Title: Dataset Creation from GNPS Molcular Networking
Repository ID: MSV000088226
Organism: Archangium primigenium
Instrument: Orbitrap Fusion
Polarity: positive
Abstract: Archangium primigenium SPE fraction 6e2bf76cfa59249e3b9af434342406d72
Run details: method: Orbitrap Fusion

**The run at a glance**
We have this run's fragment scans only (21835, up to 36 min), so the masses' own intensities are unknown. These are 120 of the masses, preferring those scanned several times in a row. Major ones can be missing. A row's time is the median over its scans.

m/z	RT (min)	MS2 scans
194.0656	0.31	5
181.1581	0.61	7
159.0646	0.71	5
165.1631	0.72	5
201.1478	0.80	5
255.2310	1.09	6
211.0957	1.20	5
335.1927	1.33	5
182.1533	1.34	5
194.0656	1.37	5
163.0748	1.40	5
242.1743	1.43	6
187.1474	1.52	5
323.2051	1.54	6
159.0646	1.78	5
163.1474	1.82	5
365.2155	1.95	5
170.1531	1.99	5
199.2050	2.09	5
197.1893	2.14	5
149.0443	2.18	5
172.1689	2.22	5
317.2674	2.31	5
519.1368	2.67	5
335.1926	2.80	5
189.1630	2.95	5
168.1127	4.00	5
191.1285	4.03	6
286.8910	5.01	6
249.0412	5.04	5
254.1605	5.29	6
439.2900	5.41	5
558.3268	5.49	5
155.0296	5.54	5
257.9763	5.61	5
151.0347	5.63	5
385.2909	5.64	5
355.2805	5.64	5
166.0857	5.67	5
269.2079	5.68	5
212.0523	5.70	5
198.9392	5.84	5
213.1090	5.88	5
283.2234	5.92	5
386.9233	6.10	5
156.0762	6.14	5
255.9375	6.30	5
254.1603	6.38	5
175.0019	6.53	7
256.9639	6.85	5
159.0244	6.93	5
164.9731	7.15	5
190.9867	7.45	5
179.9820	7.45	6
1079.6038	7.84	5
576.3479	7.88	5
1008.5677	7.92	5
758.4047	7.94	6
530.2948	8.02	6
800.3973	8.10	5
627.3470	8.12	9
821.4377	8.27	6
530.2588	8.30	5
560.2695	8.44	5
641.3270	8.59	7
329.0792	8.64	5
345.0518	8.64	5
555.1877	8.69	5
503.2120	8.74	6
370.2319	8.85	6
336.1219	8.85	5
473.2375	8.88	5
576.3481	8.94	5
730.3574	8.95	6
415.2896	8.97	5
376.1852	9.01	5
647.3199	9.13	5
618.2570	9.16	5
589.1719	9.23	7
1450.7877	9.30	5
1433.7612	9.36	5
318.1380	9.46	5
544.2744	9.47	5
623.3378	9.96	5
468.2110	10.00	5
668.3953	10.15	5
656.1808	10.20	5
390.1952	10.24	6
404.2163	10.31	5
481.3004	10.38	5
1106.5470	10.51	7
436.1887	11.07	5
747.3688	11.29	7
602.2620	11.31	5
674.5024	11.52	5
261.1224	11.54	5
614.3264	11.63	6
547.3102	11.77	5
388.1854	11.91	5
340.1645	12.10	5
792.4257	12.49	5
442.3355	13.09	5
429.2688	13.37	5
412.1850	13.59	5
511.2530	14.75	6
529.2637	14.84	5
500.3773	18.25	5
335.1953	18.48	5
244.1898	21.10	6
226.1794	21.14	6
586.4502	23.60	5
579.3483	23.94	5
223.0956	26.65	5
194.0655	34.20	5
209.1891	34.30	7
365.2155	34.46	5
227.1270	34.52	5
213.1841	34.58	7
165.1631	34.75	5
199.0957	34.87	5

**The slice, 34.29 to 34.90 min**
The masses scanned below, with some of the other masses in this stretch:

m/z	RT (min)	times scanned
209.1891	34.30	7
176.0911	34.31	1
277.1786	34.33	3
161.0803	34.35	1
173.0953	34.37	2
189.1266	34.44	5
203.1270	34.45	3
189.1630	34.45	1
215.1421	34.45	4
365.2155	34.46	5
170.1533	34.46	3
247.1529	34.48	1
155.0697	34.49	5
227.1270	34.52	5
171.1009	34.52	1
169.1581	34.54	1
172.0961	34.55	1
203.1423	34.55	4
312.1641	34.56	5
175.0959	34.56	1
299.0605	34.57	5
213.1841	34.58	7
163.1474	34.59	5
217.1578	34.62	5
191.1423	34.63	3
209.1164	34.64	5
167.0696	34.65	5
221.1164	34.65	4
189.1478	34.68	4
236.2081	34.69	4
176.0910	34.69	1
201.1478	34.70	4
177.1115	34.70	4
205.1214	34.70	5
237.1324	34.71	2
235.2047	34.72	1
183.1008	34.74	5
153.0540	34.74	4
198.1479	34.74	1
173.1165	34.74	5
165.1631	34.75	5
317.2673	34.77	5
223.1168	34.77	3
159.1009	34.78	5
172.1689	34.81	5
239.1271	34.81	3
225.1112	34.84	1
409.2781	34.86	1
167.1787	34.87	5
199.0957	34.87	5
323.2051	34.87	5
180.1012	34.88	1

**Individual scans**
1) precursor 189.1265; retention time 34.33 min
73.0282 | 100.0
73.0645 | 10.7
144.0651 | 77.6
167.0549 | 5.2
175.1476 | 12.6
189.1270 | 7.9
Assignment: Best ion formula, uncertain: C13H17O+. The call may need more than this one scan. Some main peaks are unassigned, so the spectrum may be mixed.

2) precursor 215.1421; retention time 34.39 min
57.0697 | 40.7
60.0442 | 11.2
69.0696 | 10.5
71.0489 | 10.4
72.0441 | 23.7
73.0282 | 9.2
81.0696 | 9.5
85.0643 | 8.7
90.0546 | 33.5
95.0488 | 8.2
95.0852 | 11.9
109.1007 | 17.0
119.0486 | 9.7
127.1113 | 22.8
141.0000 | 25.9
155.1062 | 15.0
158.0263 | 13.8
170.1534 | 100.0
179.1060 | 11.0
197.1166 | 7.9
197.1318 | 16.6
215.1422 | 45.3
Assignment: Best ion formula, uncertain: C15H19O+. Some main peaks are unassigned, so the spectrum may be mixed.

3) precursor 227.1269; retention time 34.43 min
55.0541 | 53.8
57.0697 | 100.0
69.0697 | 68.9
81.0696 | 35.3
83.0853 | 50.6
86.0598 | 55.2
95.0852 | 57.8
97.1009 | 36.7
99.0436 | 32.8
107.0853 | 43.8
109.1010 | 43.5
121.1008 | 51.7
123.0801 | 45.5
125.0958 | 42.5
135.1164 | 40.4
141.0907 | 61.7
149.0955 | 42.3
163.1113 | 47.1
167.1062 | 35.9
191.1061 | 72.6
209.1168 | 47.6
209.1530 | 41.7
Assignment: Ion C12H19O4+, likely [M+H]+ of C12H18O4; structure open. Estimated probability 0.94.
Fragment ions:
m/z 55.0541 C4H7+
m/z 57.0697 C4H9+
m/z 69.0697 C5H9+
m/z 81.0696 C6H9+
m/z 83.0853 C6H11+
m/z 95.0852 C7H11+
m/z 97.1009 C7H13+
m/z 99.0436 C5H7O2+
m/z 107.0853 C8H11+
m/z 109.1010 C8H13+
m/z 121.1008 C9H13+
m/z 123.0801 C8H11O+
m/z 125.0958 C8H13O+
m/z 135.1164 C10H15+
m/z 141.0907 C8H13O2+
m/z 149.0955 C10H13O+
m/z 163.1113 C11H15O+
m/z 167.1062 C10H15O2+
m/z 191.1061 C12H15O2+
m/z 209.1168 C12H17O3+

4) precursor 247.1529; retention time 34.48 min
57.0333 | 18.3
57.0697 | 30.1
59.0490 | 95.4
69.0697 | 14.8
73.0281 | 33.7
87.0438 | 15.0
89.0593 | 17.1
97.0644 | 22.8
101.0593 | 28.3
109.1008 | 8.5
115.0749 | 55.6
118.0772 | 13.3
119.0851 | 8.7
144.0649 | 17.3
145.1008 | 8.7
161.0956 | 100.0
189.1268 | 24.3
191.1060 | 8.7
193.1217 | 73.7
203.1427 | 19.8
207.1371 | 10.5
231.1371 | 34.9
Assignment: Ion C12H23O5+, likely [M+H]+ of C12H22O5; structure open. Estimated probability 0.85.
Fragment ions:
m/z 57.0333 C3H5O+
m/z 57.0697 C4H9+
m/z 59.0490 C3H7O+
m/z 69.0697 C5H9+
m/z 73.0281 C3H5O2+
m/z 87.0438 C4H7O2+
m/z 89.0593 C4H9O2+
m/z 97.0644 C6H9O+
m/z 101.0593 C5H9O2+
m/z 109.1008 C8H13+
m/z 115.0749 C6H11O2+
m/z 118.0772 C9H10+•
m/z 119.0851 C9H11+
m/z 145.1008 C11H13+
m/z 161.0956 C11H13O+
m/z 193.1217 C12H17O2+

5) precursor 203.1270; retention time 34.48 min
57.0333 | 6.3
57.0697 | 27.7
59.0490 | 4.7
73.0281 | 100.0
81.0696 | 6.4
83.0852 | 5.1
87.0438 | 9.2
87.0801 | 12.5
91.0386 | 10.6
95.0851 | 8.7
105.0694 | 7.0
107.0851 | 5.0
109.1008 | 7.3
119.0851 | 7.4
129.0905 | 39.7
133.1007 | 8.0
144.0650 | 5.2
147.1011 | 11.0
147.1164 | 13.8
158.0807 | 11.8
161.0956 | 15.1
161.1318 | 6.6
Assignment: Ion C10H19O4+, likely [M+H]+ of C10H18O4; structure open. Estimated probability 0.86.
Fragment ions:
m/z 57.0333 C3H5O+
m/z 57.0697 C4H9+
m/z 59.0490 C3H7O+
m/z 73.0281 C3H5O2+
m/z 81.0696 C6H9+
m/z 83.0852 C6H11+
m/z 87.0438 C4H7O2+
m/z 87.0801 C5H11O+
m/z 91.0386 C3H7O3+
m/z 95.0851 C7H11+
m/z 105.0694 C8H9+
m/z 107.0851 C8H11+
m/z 109.1008 C8H13+
m/z 119.0851 C9H11+
m/z 129.0905 C7H13O2+
m/z 147.1011 C7H15O3+

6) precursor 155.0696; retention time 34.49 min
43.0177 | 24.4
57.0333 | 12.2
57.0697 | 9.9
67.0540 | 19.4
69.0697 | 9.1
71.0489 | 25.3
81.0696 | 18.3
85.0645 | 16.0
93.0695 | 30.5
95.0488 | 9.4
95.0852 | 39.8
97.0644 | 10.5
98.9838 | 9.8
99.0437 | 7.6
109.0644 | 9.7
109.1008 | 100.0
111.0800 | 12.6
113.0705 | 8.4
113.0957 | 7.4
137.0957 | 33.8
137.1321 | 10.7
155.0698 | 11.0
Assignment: Ion C8H11O3+, likely [M+H]+ of C8H10O3; structure open. Estimated probability 0.79.
Fragment ions:
m/z 43.0177 C2H3O+
m/z 57.0333 C3H5O+
m/z 57.0697 C4H9+
m/z 67.0540 C5H7+
m/z 69.0697 C5H9+
m/z 71.0489 C4H7O+
m/z 81.0696 C6H9+
m/z 85.0645 C5H9O+
m/z 93.0695 C7H9+
m/z 95.0488 C6H7O+
m/z 97.0644 C6H9O+
m/z 99.0437 C5H7O2+
m/z 109.0644 C7H9O+
m/z 111.0800 C7H11O+
m/z 155.0698 C8H11O3+ precursor

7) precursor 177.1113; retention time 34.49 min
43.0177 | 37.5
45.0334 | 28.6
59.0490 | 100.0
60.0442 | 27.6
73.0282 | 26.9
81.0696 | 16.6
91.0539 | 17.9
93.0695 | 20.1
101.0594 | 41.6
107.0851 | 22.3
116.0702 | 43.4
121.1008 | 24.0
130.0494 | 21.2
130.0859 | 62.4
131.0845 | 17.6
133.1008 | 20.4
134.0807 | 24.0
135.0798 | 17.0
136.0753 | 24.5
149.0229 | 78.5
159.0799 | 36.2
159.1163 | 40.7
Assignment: Ion C8H17O4+, likely [M+H]+ of C8H16O4; structure open.

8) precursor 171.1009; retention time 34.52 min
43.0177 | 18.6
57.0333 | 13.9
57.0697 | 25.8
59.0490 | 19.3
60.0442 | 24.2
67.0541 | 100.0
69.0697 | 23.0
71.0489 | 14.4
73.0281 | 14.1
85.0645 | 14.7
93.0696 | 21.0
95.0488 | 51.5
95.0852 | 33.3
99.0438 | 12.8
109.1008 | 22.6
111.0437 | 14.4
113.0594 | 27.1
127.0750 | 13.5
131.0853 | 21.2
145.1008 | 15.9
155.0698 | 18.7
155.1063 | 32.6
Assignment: Ion C9H15O3+, likely [M+H]+ of C9H14O3; structure open. Estimated probability 0.86.
Fragment ions:
m/z 43.0177 C2H3O+
m/z 57.0333 C3H5O+
m/z 57.0697 C4H9+
m/z 59.0490 C3H7O+
m/z 67.0541 C5H7+
m/z 69.0697 C5H9+
m/z 71.0489 C4H7O+
m/z 73.0281 C3H5O2+
m/z 85.0645 C5H9O+
m/z 93.0696 C7H9+
m/z 95.0488 C6H7O+
m/z 95.0852 C7H11+
m/z 99.0438 C5H7O2+
m/z 109.1008 C8H13+
m/z 111.0437 C6H7O2+
m/z 113.0594 C6H9O2+
m/z 127.0750 C7H11O2+
m/z 155.0698 C8H11O3+

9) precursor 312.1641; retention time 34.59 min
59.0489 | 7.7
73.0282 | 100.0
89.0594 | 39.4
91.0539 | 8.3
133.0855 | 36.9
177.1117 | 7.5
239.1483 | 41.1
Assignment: Ion C12H26NO8+, likely [M+NH4]+ of C12H22O8; structure open. Estimated probability 0.76.
Fragment ions:
m/z 59.0489 C3H7O+
m/z 73.0282 C3H5O2+
m/z 89.0594 C4H9O2+
m/z 91.0539 C7H7+
m/z 133.0855 C6H13O3+
m/z 177.1117 C8H17O4+
m/z 239.1483 C10H23O6+
Possible structures for C12H22O8 [M+NH4]+ (probability):
O=COCCOCCOCCOCCOCCOC=O (in silico) (0.14)
O=C(O)CCOCCOCCOCCOCCC(=O)O (0.07)
something else (0.79)

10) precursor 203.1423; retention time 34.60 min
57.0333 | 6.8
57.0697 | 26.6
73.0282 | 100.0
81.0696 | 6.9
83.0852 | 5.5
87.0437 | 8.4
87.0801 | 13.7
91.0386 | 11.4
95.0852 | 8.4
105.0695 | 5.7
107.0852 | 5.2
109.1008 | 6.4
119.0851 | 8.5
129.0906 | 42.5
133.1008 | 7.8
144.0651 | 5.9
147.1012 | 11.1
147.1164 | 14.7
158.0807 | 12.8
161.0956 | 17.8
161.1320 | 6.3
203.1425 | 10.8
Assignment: Ion formula C14H19O+; adduct and structure open. Some main peaks are unassigned, so the spectrum may be mixed.

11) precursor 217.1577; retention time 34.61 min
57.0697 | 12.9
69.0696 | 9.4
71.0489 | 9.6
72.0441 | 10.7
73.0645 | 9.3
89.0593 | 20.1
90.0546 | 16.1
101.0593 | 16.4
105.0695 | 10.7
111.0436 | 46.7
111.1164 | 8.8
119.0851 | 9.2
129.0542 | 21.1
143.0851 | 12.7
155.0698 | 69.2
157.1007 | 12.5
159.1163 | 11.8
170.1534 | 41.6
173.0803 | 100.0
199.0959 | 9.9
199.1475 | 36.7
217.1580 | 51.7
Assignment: Best ion formula, uncertain: C15H21O+. Some main peaks are unassigned, so the spectrum may be mixed.

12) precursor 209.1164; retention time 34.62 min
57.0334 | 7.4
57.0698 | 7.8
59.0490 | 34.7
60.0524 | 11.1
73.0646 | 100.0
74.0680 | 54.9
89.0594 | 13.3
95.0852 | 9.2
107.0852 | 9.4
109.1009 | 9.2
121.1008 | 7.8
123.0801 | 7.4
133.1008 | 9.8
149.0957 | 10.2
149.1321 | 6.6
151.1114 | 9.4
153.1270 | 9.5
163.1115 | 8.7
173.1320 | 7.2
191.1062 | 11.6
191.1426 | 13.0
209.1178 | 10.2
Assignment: Ion formula C12H17O3+; adduct and structure open. Estimated probability 1.00.
Fragment ions:
m/z 57.0334 C3H5O+
m/z 57.0698 C4H9+
m/z 59.0490 C3H7O+
m/z 73.0646 C4H9O+
m/z 95.0852 C7H11+
m/z 107.0852 C8H11+
m/z 109.1009 C8H13+
m/z 121.1008 C9H13+
m/z 123.0801 C8H11O+
m/z 133.1008 C10H13+
m/z 149.0957 C10H13O+
m/z 151.1114 C10H15O+
m/z 153.1270 C10H17O+
m/z 163.1115 C11H15O+
m/z 191.1062 C12H15O2+
m/z 209.1178 C12H17O3+ precursor

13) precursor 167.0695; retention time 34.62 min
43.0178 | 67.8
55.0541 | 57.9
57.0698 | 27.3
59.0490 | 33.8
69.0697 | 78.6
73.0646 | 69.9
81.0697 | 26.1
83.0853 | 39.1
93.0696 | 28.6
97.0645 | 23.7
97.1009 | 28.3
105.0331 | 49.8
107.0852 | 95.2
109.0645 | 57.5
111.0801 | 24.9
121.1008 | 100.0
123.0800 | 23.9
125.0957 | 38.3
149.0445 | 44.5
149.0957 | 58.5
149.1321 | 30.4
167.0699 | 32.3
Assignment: Ion C9H11O3+, likely [M+H]+ of C9H10O3; structure open. Estimated probability 0.98.
Fragment ions:
m/z 43.0178 C2H3O+
m/z 55.0541 C4H7+
m/z 59.0490 C3H7O+
m/z 69.0697 C5H9+
m/z 81.0697 C6H9+
m/z 83.0853 C6H11+
m/z 93.0696 C7H9+
m/z 97.0645 C6H9O+
m/z 105.0331 C7H5O+
m/z 109.0645 C7H9O+
m/z 111.0801 C7H11O+
m/z 123.0800 C8H11O+
m/z 167.0699 C9H11O3+ precursor

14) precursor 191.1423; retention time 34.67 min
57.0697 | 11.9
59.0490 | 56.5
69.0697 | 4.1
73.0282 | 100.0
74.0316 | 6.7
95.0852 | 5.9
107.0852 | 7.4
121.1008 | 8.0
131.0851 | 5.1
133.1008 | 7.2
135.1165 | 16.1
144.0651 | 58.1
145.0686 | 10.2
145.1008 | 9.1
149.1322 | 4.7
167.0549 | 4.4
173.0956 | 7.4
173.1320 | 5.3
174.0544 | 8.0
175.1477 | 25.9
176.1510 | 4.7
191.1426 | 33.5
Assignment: Ion formula C13H19O+; adduct and structure open.

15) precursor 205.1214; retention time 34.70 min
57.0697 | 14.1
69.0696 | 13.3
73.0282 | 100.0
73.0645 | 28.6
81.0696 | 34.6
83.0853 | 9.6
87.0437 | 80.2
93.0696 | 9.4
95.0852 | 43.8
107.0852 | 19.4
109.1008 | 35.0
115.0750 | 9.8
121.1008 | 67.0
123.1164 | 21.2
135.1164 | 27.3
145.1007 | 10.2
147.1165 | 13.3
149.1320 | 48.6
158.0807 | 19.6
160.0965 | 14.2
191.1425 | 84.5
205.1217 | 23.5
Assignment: Ion formula C13H17O2+; adduct and structure open. Estimated probability 0.99.
Fragment ions:
m/z 57.0697 C4H9+
m/z 69.0696 C5H9+
m/z 73.0282 C3H5O2+
m/z 73.0645 C4H9O+
m/z 81.0696 C6H9+
m/z 83.0853 C6H11+
m/z 87.0437 C4H7O2+
m/z 93.0696 C7H9+
m/z 95.0852 C7H11+
m/z 107.0852 C8H11+
m/z 109.1008 C8H13+
m/z 115.0750 C6H11O2+
m/z 121.1008 C9H13+
m/z 123.1164 C9H15+
m/z 135.1164 C10H15+
m/z 145.1007 C11H13+
m/z 147.1165 C11H15+
m/z 149.1320 C11H17+
m/z 205.1217 C13H17O2+ precursor

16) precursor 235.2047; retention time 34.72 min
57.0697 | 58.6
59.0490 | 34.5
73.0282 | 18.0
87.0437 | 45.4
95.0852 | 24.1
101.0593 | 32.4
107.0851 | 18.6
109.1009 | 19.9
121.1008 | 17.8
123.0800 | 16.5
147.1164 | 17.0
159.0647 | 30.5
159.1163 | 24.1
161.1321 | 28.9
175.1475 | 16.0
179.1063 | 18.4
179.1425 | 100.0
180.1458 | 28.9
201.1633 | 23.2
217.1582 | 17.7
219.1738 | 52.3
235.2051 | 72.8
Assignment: Ion C16H27O+, likely [M+H]+ of C16H26O; structure open. Estimated probability 0.95.
Fragment ions:
m/z 57.0697 C4H9+
m/z 59.0490 C3H7O+
m/z 95.0852 C7H11+
m/z 107.0851 C8H11+
m/z 109.1009 C8H13+
m/z 121.1008 C9H13+
m/z 123.0800 C8H11O+
m/z 147.1164 C11H15+
m/z 161.1321 C12H17+
m/z 175.1475 C13H19+
m/z 179.1425 C12H19O+
m/z 201.1633 C15H21+
m/z 219.1738 C15H23O+
m/z 235.2051 C16H27O+ precursor

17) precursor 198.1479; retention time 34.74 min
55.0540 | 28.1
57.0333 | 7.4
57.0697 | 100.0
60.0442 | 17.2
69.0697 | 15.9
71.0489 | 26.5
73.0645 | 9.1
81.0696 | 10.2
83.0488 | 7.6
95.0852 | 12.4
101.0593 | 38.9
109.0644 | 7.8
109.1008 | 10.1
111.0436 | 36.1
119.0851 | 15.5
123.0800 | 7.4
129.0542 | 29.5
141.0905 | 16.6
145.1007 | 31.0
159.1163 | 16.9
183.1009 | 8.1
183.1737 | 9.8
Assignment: Ion formula C11H20NO2+; adduct and structure open. Estimated probability 0.96.
Fragment ions:
m/z 55.0540 C4H7+
m/z 57.0333 C3H5O+
m/z 57.0697 C4H9+
m/z 69.0697 C5H9+
m/z 71.0489 C4H7O+
m/z 73.0645 C4H9O+
m/z 81.0696 C6H9+
m/z 83.0488 C5H7O+
m/z 95.0852 C7H11+
m/z 101.0593 C5H9O2+
m/z 109.0644 C7H9O+
m/z 109.1008 C8H13+
m/z 111.0436 C6H7O2+
m/z 119.0851 C9H11+
m/z 123.0800 C8H11O+
m/z 141.0905 C8H13O2+
m/z 145.1007 C11H13+

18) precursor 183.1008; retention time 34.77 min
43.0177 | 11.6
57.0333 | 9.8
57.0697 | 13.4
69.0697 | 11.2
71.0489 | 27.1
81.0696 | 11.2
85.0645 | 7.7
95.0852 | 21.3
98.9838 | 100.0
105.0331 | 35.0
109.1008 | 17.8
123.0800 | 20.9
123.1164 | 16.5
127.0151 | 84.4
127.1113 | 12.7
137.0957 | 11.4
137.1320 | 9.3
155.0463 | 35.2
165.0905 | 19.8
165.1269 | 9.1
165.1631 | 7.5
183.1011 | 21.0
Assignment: Ion C10H15O3+, likely [M+H]+ of C10H14O3; structure open. Estimated probability 0.77.
Fragment ions:
m/z 43.0177 C2H3O+
m/z 57.0333 C3H5O+
m/z 57.0697 C4H9+
m/z 69.0697 C5H9+
m/z 71.0489 C4H7O+
m/z 81.0696 C6H9+
m/z 85.0645 C5H9O+
m/z 95.0852 C7H11+
m/z 105.0331 C7H5O+
m/z 109.1008 C8H13+
m/z 123.0800 C8H11O+
m/z 127.1113 C8H15O+
m/z 137.0957 C9H13O+
m/z 165.0905 C10H13O2+
m/z 183.1011 C10H15O3+ precursor

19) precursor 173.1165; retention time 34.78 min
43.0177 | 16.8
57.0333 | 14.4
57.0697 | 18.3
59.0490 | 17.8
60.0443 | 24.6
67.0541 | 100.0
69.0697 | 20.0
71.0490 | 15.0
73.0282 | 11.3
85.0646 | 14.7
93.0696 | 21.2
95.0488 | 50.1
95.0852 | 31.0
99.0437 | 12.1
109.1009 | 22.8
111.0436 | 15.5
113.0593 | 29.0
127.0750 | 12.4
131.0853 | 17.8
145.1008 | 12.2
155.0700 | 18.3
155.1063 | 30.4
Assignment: Ion formula C9H17O3+; adduct and structure open. Estimated probability 1.00.
Fragment ions:
m/z 43.0177 C2H3O+
m/z 57.0333 C3H5O+
m/z 57.0697 C4H9+
m/z 59.0490 C3H7O+
m/z 67.0541 C5H7+
m/z 69.0697 C5H9+
m/z 71.0490 C4H7O+
m/z 73.0282 C3H5O2+
m/z 85.0646 C5H9O+
m/z 93.0696 C7H9+
m/z 95.0488 C6H7O+
m/z 95.0852 C7H11+
m/z 99.0437 C5H7O2+
m/z 109.1009 C8H13+
m/z 111.0436 C6H7O2+
m/z 113.0593 C6H9O2+
m/z 127.0750 C7H11O2+
m/z 155.1063 C9H15O2+

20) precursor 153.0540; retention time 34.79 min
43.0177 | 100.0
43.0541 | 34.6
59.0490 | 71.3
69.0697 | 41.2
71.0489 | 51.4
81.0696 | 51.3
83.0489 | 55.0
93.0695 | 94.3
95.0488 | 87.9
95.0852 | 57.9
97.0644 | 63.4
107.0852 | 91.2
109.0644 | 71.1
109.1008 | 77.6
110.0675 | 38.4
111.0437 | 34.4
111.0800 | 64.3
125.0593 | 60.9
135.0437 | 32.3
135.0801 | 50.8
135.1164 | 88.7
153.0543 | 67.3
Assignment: Ion C8H9O3+, likely [M+H]+ of C8H8O3; structure open. Estimated probability 0.89.
Fragment ions:
m/z 43.0177 C2H3O+
m/z 69.0697 C5H9+
m/z 71.0489 C4H7O+
m/z 81.0696 C6H9+
m/z 83.0489 C5H7O+
m/z 95.0488 C6H7O+
m/z 97.0644 C6H9O+
m/z 109.0644 C7H9O+
m/z 111.0437 C6H7O2+
m/z 125.0593 C7H9O2+
m/z 135.0437 C8H7O2+
m/z 153.0543 C8H9O3+ precursor

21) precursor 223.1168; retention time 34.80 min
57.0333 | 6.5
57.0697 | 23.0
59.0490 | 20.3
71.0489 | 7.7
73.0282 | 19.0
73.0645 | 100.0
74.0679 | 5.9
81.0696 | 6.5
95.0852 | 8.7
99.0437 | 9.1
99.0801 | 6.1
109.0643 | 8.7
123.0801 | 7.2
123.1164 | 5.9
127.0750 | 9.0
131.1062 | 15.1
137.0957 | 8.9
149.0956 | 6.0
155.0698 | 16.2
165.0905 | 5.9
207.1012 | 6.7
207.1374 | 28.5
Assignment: Ion C9H19O6+, likely [M+H]+ of C9H18O6; structure open. Estimated probability 0.86.
Fragment ions:
m/z 57.0333 C3H5O+
m/z 57.0697 C4H9+
m/z 59.0490 C3H7O+
m/z 71.0489 C4H7O+
m/z 73.0282 C3H5O2+
m/z 73.0645 C4H9O+
m/z 81.0696 C6H9+
m/z 95.0852 C7H11+
m/z 99.0437 C5H7O2+
m/z 99.0801 C6H11O+
m/z 109.0643 C7H9O+
m/z 123.0801 C8H11O+
m/z 127.0750 C7H11O2+
m/z 131.1062 C7H15O2+
m/z 155.0698 C8H11O3+

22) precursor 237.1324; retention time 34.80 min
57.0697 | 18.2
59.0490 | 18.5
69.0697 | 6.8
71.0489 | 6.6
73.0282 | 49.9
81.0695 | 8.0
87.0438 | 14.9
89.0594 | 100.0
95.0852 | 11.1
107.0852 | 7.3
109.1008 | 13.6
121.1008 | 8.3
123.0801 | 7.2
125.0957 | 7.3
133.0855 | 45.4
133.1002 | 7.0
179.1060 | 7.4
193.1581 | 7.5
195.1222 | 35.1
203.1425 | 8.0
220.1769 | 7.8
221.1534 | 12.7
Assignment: Ion C10H21O6+, likely [M+H]+ of C10H20O6; structure open. Estimated probability 0.87.
Fragment ions:
m/z 57.0697 C4H9+
m/z 59.0490 C3H7O+
m/z 69.0697 C5H9+
m/z 71.0489 C4H7O+
m/z 73.0282 C3H5O2+
m/z 81.0695 C6H9+
m/z 87.0438 C4H7O2+
m/z 89.0594 C4H9O2+
m/z 95.0852 C7H11+
m/z 107.0852 C8H11+
m/z 109.1008 C8H13+
m/z 121.1008 C9H13+
m/z 123.0801 C8H11O+
m/z 125.0957 C8H13O+
m/z 133.0855 C6H13O3+
m/z 195.1222 C8H19O5+

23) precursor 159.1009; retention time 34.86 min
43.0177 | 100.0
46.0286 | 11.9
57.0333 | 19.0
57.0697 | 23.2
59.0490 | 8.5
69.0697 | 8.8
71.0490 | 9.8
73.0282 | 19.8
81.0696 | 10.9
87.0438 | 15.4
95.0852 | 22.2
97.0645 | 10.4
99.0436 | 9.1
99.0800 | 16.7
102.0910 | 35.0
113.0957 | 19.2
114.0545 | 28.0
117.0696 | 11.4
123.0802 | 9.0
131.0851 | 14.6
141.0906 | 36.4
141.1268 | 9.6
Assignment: Ion C8H15O3+, likely [M+H]+ of C8H14O3; structure open. Estimated probability 0.99.
Fragment ions:
m/z 43.0177 C2H3O+
m/z 57.0333 C3H5O+
m/z 57.0697 C4H9+
m/z 59.0490 C3H7O+
m/z 69.0697 C5H9+
m/z 71.0490 C4H7O+
m/z 73.0282 C3H5O2+
m/z 81.0696 C6H9+
m/z 87.0438 C4H7O2+
m/z 95.0852 C7H11+
m/z 97.0645 C6H9O+
m/z 99.0436 C5H7O2+
m/z 99.0800 C6H11O+
m/z 113.0957 C7H13O+
m/z 123.0802 C8H11O+
m/z 141.0906 C8H13O2+

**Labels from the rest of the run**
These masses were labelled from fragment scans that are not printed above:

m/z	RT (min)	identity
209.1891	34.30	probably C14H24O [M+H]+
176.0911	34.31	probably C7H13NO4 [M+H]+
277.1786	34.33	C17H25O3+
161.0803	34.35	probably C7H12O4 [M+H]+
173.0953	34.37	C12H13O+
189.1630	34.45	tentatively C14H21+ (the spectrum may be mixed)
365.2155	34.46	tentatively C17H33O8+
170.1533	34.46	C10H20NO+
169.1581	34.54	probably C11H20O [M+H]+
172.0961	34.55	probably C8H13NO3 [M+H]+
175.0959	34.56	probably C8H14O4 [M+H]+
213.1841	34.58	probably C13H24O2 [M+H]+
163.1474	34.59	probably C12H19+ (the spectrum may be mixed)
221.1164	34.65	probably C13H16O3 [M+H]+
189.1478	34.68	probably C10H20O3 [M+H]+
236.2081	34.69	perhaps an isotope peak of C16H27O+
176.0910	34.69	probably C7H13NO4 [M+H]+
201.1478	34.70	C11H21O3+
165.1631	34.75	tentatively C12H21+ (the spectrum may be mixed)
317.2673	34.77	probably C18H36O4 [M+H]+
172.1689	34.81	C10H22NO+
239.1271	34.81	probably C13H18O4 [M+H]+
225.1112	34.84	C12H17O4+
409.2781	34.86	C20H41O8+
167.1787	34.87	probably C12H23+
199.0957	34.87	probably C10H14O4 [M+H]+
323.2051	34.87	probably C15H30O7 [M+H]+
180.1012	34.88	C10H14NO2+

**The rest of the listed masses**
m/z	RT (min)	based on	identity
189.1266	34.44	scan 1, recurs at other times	tentatively C13H17O+ (the spectrum may be mixed) (perhaps background, or a peak's tail)
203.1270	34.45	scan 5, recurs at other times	probably C10H18O4 [M+H]+ (perhaps background, or a peak's tail)
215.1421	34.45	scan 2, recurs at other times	tentatively C15H19O+ (the spectrum may be mixed) (perhaps background, or a peak's tail)
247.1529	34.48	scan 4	probably C12H22O5 [M+H]+
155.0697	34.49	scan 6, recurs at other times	probably C8H10O3 [M+H]+ (perhaps background, or a peak's tail)
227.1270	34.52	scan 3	probably C12H18O4 [M+H]+
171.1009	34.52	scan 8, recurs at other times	probably C9H14O3 [M+H]+ (perhaps background, or a peak's tail)
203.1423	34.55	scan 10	probably C14H19O+ (the spectrum may be mixed)
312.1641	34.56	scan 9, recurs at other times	probably C12H22O8 [M+NH4]+ (perhaps background, or a peak's tail)
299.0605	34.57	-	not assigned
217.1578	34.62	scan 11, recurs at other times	tentatively C15H21O+ (the spectrum may be mixed) (perhaps background, or a peak's tail)
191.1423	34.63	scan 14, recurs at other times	probably C13H19O+ (perhaps background, or a peak's tail)
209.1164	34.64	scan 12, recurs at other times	C12H17O3+ (perhaps background, or a peak's tail)
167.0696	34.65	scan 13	probably C9H10O3 [M+H]+
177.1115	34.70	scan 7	probably C8H16O4 [M+H]+
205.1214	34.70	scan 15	C13H17O2+
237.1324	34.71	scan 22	probably C10H20O6 [M+H]+
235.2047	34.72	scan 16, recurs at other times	probably C16H26O [M+H]+ (perhaps background, or a peak's tail)
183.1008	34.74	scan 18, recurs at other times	probably C10H14O3 [M+H]+ (perhaps background, or a peak's tail)
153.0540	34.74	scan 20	probably C8H8O3 [M+H]+
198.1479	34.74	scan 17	C11H20NO2+
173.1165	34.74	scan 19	C9H17O3+
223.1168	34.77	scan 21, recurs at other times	probably C9H18O6 [M+H]+ (perhaps background, or a peak's tail)
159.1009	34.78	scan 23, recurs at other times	probably C8H14O3 [M+H]+ (perhaps background, or a peak's tail)